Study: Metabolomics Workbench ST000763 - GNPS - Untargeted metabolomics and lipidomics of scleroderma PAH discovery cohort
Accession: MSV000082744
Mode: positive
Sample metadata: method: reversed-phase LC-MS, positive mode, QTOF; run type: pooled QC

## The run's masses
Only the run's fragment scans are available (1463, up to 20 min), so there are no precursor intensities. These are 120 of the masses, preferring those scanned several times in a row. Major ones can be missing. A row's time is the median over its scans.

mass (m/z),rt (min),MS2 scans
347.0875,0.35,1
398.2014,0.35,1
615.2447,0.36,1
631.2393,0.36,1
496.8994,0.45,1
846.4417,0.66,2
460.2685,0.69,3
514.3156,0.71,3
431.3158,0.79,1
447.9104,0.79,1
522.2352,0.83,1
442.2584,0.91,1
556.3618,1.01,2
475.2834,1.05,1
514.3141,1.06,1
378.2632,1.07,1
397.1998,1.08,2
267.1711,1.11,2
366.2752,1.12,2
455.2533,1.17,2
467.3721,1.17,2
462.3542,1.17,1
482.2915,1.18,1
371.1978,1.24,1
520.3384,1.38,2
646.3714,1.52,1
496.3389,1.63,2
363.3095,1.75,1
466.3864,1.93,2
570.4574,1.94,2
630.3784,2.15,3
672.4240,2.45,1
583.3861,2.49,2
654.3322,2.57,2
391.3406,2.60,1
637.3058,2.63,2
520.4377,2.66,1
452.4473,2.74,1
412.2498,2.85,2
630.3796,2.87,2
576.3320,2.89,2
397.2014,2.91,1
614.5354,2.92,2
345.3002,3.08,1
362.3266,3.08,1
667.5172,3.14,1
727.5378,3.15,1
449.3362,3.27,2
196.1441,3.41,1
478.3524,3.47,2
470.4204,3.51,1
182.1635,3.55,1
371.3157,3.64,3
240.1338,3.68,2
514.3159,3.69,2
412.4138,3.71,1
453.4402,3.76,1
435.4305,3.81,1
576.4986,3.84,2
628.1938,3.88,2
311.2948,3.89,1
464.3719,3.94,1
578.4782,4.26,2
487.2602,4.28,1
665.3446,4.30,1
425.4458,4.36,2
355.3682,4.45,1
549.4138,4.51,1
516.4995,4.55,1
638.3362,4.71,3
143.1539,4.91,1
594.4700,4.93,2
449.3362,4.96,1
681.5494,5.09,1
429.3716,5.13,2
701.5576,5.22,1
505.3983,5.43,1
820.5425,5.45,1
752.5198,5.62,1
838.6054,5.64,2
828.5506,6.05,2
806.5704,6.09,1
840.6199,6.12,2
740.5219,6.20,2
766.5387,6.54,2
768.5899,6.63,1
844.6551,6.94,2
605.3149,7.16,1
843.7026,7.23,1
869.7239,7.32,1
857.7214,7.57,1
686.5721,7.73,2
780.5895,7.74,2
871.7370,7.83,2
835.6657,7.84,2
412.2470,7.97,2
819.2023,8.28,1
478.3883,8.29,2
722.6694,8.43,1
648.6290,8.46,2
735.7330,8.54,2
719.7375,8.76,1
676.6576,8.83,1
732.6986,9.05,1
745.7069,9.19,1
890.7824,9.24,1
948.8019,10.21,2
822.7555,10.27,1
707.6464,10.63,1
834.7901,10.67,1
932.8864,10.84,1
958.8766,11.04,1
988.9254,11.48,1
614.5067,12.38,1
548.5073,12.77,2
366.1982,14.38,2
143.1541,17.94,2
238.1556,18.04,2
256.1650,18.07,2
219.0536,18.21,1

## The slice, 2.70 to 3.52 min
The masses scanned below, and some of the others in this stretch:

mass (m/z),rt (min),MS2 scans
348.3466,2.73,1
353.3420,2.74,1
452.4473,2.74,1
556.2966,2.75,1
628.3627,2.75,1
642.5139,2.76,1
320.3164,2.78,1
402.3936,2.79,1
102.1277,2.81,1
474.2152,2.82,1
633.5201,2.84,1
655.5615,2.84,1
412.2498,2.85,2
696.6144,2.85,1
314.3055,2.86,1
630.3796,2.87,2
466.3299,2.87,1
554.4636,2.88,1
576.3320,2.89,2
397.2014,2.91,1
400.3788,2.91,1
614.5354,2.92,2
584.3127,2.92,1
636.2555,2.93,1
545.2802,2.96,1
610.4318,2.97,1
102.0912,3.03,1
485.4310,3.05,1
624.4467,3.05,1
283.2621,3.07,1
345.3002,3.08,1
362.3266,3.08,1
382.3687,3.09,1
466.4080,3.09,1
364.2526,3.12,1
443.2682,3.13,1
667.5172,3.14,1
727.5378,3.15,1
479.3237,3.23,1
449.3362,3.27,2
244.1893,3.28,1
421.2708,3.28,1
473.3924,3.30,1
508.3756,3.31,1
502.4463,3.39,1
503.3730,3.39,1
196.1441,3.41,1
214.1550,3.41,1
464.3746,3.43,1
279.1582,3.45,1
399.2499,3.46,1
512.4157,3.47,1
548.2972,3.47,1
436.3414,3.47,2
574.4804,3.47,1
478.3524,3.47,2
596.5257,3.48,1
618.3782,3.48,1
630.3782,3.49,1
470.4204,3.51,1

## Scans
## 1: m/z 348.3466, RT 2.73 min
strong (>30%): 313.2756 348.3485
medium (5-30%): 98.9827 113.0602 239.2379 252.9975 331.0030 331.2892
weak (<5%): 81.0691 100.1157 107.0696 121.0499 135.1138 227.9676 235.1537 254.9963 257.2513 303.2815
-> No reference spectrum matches. No formula scored well. By mass alone: 113.0602 C6H9O2+, 107.0696 C4H11O3+.

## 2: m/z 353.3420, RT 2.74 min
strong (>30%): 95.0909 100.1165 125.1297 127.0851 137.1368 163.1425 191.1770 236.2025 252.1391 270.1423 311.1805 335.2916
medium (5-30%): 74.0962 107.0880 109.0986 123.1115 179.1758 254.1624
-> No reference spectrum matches. No formula scored well. By mass alone: 74.0962 C4H12N+.

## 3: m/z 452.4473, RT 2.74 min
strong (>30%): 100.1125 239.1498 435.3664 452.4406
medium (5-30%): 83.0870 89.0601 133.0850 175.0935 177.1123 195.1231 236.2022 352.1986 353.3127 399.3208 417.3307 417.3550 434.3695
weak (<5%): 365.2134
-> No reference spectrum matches. No formula scored well. By mass alone: 100.1125 C6H14N+, 89.0601 C4H9O2+.

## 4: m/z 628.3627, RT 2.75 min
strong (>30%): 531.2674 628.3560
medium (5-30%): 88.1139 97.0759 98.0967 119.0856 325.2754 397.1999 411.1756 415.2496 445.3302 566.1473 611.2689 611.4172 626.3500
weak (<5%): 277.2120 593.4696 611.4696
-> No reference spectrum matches. No formula scored well. By mass alone: 119.0856 C9H11+, 98.0967 C6H12N+, 97.0759 C5H9N2+.

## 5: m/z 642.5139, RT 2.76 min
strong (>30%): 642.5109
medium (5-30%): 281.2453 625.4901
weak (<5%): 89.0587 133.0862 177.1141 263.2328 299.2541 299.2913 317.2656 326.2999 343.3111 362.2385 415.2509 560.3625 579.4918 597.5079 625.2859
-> Best ion formula, uncertain: C33H72NO10+. The call may need more than this one scan.

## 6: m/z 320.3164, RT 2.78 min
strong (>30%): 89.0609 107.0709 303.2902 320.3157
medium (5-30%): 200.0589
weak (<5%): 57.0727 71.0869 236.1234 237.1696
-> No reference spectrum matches. No formula scored well. Precursor loses NH3 to 303.2902. By mass alone: 107.0709 C4H11O3+.

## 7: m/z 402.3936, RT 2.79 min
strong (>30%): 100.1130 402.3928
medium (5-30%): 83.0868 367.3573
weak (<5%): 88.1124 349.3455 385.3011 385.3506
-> Ion formula C24H52NO3+; adduct and structure open.
Fragment ions: 402.3928 precursor; 367.3573 C24H47O2+ (H2O + NH3 lost); 100.1130 C6H14N+

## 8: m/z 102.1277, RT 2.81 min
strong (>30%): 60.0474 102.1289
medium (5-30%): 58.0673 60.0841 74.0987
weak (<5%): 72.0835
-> Best ion formula, uncertain: C6H16N+.

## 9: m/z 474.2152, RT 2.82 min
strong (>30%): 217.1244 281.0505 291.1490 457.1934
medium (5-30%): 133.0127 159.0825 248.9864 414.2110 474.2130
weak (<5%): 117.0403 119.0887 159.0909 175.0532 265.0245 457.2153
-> Likely siloxane background ion.

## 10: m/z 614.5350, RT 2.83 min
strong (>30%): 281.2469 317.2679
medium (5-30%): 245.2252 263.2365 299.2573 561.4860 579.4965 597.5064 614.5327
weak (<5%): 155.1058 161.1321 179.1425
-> C36H72NO6+; most likely C36H68O6 as [M+NH4]+. No structure assigned.
Fragment ions: 614.5327 precursor; 597.5064 C36H69O6+ (NH3 lost); 579.4965 C36H67O5+ (H2O + NH3 lost); 561.4860 C36H65O4+ (2 H2O + NH3 lost); 317.2679 C18H37O4+; 299.2573 C18H35O3+; 281.2469 C18H33O2+; 263.2365 C18H31O+; 245.2252 C18H29+

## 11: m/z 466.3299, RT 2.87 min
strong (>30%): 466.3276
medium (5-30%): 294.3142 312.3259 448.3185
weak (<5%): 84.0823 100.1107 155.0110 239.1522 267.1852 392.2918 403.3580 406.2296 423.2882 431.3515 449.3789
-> C23H49NO6P+; most likely C23H48NO6P as [M+H]+. No structure assigned. Class: Glycerophospholipids.
Fragment ions: 466.3276 precursor; 448.3185 C23H47NO5P+ (H2O lost); 423.2882 C21H44O6P+ (C2H5N lost); 392.2918 C20H43NO4P+ (C3H6O2 lost); 312.3259 C20H42NO+ (C3H7O5P lost); 294.3142 C20H40N+ (C3H9O6P lost)

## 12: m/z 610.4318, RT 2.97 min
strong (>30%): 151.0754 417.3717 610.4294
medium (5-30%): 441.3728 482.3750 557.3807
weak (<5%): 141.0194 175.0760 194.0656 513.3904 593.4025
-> C34H60NO8+; most likely C34H56O8 as [M+NH4]+. No structure assigned.
Candidates for C34H56O8 [M+NH4]+, with the chance of each: 0.19 Cc1c(OC2OC(C(=O)O)C(O)C(O)C2O)cc2c(c1C)OC(C)(CCCC(C)CCCC(C)CCCC(C)C)CC2 (in silico); 0.81 other
Fragment ions: 610.4294 precursor; 593.4025 C34H57O8+ (NH3 lost); 557.3807 C34H53O6+ (2 H2O + NH3 lost); 482.3750 C32H50O3+•; 441.3728 C30H49O2+ (C4H11NO6 lost); 417.3717 C28H49O2+ (C6H11NO6 lost); 151.0754 C9H11O2+

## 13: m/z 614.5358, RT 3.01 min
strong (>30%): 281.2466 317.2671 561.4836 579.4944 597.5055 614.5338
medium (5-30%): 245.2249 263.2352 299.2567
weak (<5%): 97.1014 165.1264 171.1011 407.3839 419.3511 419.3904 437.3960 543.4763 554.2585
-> C36H72NO6+; most likely C36H68O6 as [M+NH4]+. No structure assigned.
Fragment ions: 614.5338 precursor; 597.5055 C36H69O6+ (NH3 lost); 579.4944 C36H67O5+ (H2O + NH3 lost); 317.2671 C18H37O4+; 299.2567 C18H35O3+; 281.2466 C18H33O2+; 263.2352 C18H31O+; 245.2249 C18H29+

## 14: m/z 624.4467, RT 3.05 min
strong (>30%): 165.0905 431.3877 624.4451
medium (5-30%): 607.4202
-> C35H62NO8+; most likely C35H58O8 as [M+NH4]+. No structure assigned. Class: Prenol lipids.
Candidates for C35H58O8 [M+NH4]+, with the chance of each: 0.23 Cc1c(C)c2c(c(C)c1OC1OC(C(=O)O)C(O)C(O)C1O)CCC(C)(CCCC(C)CCCC(C)CCCC(C)C)O2 (in silico); 0.77 other
Fragment ions: 624.4451 precursor; 607.4202 C35H59O8+ (NH3 lost); 431.3877 C29H51O2+ (C6H11NO6 lost); 165.0905 C10H13O2+

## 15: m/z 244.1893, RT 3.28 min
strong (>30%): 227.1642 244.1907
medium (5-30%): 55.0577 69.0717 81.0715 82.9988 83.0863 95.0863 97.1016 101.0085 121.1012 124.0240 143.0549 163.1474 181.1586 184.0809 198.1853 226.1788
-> Ion formula C13H26NO3+; adduct and structure open.
Candidates for C13H25NO3 [M+H]+, with the chance of each: 0.11 13-amino-13-oxotridecanoic acid, NC(=O)CCCCCCCCCCCC(=O)O (in silico); 0.89 other
Fragment ions: 244.1907 precursor; 227.1642 C13H23O3+ (NH3 lost); 226.1788 C13H24NO2+ (H2O lost); 198.1853 C12H24NO+ (CH2O2 lost); 181.1586 C12H21O+ (CH5NO2 lost); 163.1474 C12H19+; 121.1012 C9H13+; 97.1016 C7H13+ (C6H13NO3 lost); 95.0863 C7H11+ (C6H15NO3 lost); 83.0863 C6H11+ (C7H15NO3 lost)

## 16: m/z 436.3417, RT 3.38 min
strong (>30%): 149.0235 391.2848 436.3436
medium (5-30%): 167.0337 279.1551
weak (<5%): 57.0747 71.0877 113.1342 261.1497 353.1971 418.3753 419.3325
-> C26H46NO4+; most likely C26H42O4 as [M+NH4]+. No structure assigned.
Fragment ions: 436.3436 precursor; 391.2848 C24H39O4+ (C2H7N lost); 167.0337 C8H7O4+; 149.0235 C8H5O3+

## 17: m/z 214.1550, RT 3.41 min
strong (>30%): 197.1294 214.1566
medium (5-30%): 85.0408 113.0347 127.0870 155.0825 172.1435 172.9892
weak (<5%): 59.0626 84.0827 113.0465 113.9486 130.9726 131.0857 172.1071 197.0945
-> Best ion formula, uncertain: C10H20N3O2+.
Fragment ions: 214.1566 precursor; 197.1294 C10H17N2O2+ (NH3 lost); 172.1435 C8H18N3O+ (C2H2O lost); 172.1071 C7H14N3O2+ (C3H6 lost); 155.0825 C7H11N2O2+ (C3H9N lost); 127.0870 C6H11N2O+ (C4H9NO lost); 113.0347 C4H5N2O2+ (C6H15N lost)

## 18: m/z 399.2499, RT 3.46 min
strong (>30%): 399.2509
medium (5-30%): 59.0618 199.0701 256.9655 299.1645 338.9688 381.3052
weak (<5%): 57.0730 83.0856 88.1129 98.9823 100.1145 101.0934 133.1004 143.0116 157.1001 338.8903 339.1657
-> Ion formula C18H40O7P+; adduct and structure open. This scan alone may not settle the call.

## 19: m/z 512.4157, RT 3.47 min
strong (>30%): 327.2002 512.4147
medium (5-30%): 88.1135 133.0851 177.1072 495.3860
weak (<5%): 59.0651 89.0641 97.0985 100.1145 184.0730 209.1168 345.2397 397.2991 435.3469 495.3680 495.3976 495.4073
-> Tentatively Dodecylheptaglycol, CCCCCCCCCCCCOCCOCCOCCOCCOCCOCCOCCO or a related isomer (C26H54O8, [M+NH4]+). This scan alone may not settle the call.
Fragment ions: 512.4147 precursor; 495.3860 C26H55O8+ (NH3 lost); 327.2002 C14H31O8+ (C12H27N lost); 133.0851 C6H13O3+

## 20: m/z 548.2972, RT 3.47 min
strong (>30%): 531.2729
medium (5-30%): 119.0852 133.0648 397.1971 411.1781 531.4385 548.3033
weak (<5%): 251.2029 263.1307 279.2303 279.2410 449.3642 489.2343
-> C33H42NO6+; most likely C33H38O6 as [M+NH4]+. No structure assigned.
Fragment ions: 548.3033 precursor; 531.2729 C33H39O6+ (NH3 lost); 411.1781 C24H27O6+ (C9H15N lost); 133.0648 C9H9O+; 119.0852 C9H11+

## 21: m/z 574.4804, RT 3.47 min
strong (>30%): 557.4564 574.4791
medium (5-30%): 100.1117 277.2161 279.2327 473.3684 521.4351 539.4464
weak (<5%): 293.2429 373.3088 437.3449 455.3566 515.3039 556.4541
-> Ion formula C36H64NO4+; adduct and structure open.
Fragment ions: 574.4791 precursor; 557.4564 C36H61O4+ (NH3 lost); 539.4464 C36H59O3+ (H2O + NH3 lost); 521.4351 C36H57O2+ (2 H2O + NH3 lost); 279.2327 C18H31O2+; 277.2161 C18H29O2+

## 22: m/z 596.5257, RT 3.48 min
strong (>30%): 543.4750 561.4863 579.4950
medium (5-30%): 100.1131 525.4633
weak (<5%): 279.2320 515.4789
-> Best ion formula, uncertain: C36H70NO5+.
Fragment ions: 579.4950 C36H67O5+ (NH3 lost); 561.4863 C36H65O4+ (H2O + NH3 lost); 543.4750 C36H63O3+ (2 H2O + NH3 lost); 525.4633 C36H61O2+

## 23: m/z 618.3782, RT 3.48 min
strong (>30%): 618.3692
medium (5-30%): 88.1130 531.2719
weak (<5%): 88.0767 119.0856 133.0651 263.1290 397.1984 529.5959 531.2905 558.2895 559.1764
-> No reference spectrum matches. Candidate ion formulas, none certain: C38H52NO6+, score 0.33. By mass alone: 119.0856 C9H11+, 88.1130 C5H14N+, 88.0767 C4H10NO+.

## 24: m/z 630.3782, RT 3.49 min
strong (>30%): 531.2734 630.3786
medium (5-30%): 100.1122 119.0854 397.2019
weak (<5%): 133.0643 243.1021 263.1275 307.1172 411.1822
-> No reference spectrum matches. Candidate ion formulas, none certain: C39H52NO6+, score 0.18. By mass alone: 119.0854 C9H11+, 100.1122 C6H14N+.

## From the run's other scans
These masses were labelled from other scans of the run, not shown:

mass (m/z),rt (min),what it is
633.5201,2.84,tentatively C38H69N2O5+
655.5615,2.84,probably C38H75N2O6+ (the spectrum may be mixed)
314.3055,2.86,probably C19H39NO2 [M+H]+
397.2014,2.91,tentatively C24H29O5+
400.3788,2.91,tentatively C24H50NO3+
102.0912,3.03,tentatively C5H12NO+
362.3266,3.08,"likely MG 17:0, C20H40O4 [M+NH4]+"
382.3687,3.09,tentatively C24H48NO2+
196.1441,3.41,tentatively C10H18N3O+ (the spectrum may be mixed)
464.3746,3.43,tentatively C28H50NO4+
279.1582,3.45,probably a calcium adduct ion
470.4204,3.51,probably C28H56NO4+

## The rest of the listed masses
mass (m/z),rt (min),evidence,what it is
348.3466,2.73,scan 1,unassigned
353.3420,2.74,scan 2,unassigned
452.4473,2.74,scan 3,unassigned
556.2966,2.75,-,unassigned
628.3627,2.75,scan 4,unassigned
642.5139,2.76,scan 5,tentatively C33H72NO10+
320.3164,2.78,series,"likely a PEG-type polymer or detergent, one of a series with steps of C2H4O"
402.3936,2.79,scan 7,C24H52NO3+
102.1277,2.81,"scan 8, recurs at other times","tentatively C6H16N+ (perhaps background, or a peak's tail)"
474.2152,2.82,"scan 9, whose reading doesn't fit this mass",unassigned
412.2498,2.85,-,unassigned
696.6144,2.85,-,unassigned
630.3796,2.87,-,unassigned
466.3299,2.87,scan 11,probably C23H48NO6P [M+H]+
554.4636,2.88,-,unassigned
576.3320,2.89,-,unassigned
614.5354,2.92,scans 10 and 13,probably C36H68O6 [M+NH4]+
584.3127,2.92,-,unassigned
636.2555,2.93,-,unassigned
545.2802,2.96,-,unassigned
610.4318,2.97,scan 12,probably C34H56O8 [M+NH4]+
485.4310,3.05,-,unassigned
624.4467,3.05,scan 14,probably C35H58O8 [M+NH4]+
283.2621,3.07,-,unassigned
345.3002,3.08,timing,probably [M+H]+ of the molecule that gives 362.3266 (likely MG 17:0)
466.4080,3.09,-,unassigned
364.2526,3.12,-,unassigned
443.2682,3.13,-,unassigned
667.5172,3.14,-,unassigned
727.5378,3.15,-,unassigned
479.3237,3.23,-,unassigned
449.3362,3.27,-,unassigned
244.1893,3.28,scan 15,C13H26NO3+
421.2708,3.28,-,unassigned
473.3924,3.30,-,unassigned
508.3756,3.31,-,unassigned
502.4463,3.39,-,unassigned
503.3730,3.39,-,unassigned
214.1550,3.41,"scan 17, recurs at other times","tentatively C10H20N3O2+ (perhaps background, or a peak's tail)"
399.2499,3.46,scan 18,probably C18H40O7P+
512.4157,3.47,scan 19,"tentatively Dodecylheptaglycol or an isomer, C26H54O8 [M+NH4]+, usually a lab contaminant"
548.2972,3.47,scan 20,probably C33H38O6 [M+NH4]+
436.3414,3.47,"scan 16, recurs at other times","probably C26H42O4 [M+NH4]+ (perhaps background, or a peak's tail)"
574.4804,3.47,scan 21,C36H64NO4+
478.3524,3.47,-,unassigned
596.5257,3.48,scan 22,tentatively C36H70NO5+
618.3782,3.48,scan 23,unassigned
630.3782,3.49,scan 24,unassigned

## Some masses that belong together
- At 3.08 min, 2 masses probably come from one molecule, likely MG 17:0 (C20H40O4): 362.3266 [M+NH4]+ and 345.3002 [M+H]+.